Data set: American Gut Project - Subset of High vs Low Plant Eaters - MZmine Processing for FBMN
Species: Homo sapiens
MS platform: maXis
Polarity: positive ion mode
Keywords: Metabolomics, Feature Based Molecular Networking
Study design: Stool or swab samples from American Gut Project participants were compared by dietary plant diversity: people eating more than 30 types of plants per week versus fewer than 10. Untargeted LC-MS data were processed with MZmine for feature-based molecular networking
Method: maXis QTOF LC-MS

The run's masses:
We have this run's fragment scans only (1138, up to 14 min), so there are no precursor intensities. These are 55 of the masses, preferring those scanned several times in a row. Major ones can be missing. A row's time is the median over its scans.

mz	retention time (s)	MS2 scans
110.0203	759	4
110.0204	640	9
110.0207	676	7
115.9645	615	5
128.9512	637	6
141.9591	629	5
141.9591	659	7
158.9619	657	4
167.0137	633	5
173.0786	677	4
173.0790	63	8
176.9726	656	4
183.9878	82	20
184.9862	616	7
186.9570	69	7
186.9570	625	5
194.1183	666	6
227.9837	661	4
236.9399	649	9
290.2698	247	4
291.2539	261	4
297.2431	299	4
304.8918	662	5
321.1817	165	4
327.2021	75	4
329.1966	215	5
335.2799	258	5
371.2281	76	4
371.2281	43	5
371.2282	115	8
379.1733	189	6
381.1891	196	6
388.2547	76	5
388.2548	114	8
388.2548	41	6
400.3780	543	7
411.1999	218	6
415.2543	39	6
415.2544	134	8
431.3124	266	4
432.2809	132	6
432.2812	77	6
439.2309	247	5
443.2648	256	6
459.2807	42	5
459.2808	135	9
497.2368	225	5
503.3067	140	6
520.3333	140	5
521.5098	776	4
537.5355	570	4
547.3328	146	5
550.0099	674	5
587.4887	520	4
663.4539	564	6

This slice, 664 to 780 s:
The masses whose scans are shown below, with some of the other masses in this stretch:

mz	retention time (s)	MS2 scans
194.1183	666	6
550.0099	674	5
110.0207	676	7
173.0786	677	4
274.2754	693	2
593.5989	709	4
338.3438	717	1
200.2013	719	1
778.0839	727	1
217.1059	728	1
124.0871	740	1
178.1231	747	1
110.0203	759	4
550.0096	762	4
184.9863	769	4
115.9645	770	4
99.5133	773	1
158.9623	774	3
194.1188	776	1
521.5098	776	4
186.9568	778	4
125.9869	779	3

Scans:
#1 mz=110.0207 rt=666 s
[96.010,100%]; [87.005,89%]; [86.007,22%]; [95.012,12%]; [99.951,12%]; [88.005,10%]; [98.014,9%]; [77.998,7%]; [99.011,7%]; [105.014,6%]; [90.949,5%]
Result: Reads as inorganic or metal-containing ion. A better scan would help confirm this. (p = 0.90)

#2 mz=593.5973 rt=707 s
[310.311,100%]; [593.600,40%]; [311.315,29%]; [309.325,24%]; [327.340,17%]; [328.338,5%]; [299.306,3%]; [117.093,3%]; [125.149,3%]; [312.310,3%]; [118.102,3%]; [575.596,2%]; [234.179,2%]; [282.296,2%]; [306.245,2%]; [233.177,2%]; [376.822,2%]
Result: Ion formula probably C38H77N2O2+. This spectrum alone may not be enough to confirm it. (p = 0.57).
Possible structures for C38H76N2O2 [M+H]+ (probability): 39% CCCCCCCCCCCCCCCCCC(=O)NCCNC(=O)CCCCCCCCCCCCCCCCC; 61% something else

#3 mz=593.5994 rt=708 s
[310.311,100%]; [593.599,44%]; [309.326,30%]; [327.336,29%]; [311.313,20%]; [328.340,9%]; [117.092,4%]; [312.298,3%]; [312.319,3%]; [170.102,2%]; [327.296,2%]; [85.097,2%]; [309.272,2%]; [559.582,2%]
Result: Fragments: 327.336 C20H43N2O+, 310.311 C20H40NO+, 309.326 C20H41N2+, 117.092 C6H13O2+. Ion C38H77N2O2+, likely [M+H]+ of C38H76N2O2; structure open. (p = 0.97). Likely class: Fatty Acyls.
Possible structures for C38H76N2O2 [M+H]+ (probability): 57% CCCCCCCCCCCCCCCCCC(=O)NCCNC(=O)CCCCCCCCCCCCCCCCC; 43% something else

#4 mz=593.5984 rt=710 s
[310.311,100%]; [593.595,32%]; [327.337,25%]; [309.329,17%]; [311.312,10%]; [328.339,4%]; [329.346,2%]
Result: Ion C38H77N2O2+, likely [M+H]+ of C38H76N2O2; structure open. (p = 0.99).
Possible structures for C38H76N2O2 [M+H]+ (probability): 58% CCCCCCCCCCCCCCCCCC(=O)NCCNC(=O)CCCCCCCCCCCCCCCCC; 42% something else

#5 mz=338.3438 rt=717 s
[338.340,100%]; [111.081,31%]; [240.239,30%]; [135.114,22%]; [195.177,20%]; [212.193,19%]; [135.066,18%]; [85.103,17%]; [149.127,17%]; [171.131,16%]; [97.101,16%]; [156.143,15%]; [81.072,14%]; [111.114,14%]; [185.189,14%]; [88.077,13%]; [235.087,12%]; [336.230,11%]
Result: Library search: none. No formula scored well. Small ions: 111.081 C7H11O+, 97.101 C7H13+, 88.077 C4H10NO+.

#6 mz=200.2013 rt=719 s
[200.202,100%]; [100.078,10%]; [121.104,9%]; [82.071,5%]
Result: The ion is C12H26NO+.

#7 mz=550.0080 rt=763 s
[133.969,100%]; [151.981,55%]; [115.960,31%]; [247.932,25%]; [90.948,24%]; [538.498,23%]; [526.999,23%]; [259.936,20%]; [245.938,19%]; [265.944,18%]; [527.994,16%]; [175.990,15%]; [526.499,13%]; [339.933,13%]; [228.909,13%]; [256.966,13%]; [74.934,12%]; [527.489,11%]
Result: Reads as inorganic or metal-containing ion. (p = 0.65)

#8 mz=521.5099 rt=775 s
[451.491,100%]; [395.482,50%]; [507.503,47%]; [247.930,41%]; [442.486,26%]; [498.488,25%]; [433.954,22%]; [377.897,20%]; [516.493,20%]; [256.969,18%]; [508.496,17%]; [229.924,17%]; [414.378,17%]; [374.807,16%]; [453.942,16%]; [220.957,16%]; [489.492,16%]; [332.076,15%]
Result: Reads as inorganic or metal-containing ion. (p = 0.65)

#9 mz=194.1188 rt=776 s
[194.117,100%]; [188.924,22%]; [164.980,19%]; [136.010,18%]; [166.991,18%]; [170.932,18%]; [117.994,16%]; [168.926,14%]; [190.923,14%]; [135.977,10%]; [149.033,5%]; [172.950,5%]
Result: Ion formula probably C11H16NO2+. A better scan would help confirm this. Some main peaks are unassigned, so the spectrum may be mixed.

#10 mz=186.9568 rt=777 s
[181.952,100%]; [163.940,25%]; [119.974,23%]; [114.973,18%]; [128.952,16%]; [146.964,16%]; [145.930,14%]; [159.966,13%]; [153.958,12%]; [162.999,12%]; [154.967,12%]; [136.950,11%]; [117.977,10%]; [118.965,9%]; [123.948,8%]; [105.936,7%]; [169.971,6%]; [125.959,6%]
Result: Reads as inorganic or metal-containing ion. (p = 0.80)

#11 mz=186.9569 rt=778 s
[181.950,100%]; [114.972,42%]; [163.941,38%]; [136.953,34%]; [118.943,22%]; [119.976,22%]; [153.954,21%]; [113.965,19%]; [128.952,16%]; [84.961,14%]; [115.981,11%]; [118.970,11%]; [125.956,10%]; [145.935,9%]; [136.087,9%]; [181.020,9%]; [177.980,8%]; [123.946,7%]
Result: Reads as inorganic or metal-containing ion. (p = 0.80)

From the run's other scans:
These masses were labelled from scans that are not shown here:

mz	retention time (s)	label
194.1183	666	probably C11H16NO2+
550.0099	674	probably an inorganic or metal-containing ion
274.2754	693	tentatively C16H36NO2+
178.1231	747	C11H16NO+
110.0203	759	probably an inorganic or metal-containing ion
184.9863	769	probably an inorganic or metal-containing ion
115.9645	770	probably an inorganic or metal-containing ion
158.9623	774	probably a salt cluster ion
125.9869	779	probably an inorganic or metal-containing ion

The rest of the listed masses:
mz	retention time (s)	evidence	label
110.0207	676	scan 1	probably an inorganic or metal-containing ion
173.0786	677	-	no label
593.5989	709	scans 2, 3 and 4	probably C38H76N2O2 [M+H]+
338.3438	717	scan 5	no label
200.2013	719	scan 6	probably C12H26NO+
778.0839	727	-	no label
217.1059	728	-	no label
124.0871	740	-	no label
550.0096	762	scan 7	probably an inorganic or metal-containing ion
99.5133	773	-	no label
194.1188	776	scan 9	tentatively C11H16NO2+ (the spectrum may be mixed)
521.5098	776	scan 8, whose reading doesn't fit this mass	no label
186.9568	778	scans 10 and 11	probably an inorganic or metal-containing ion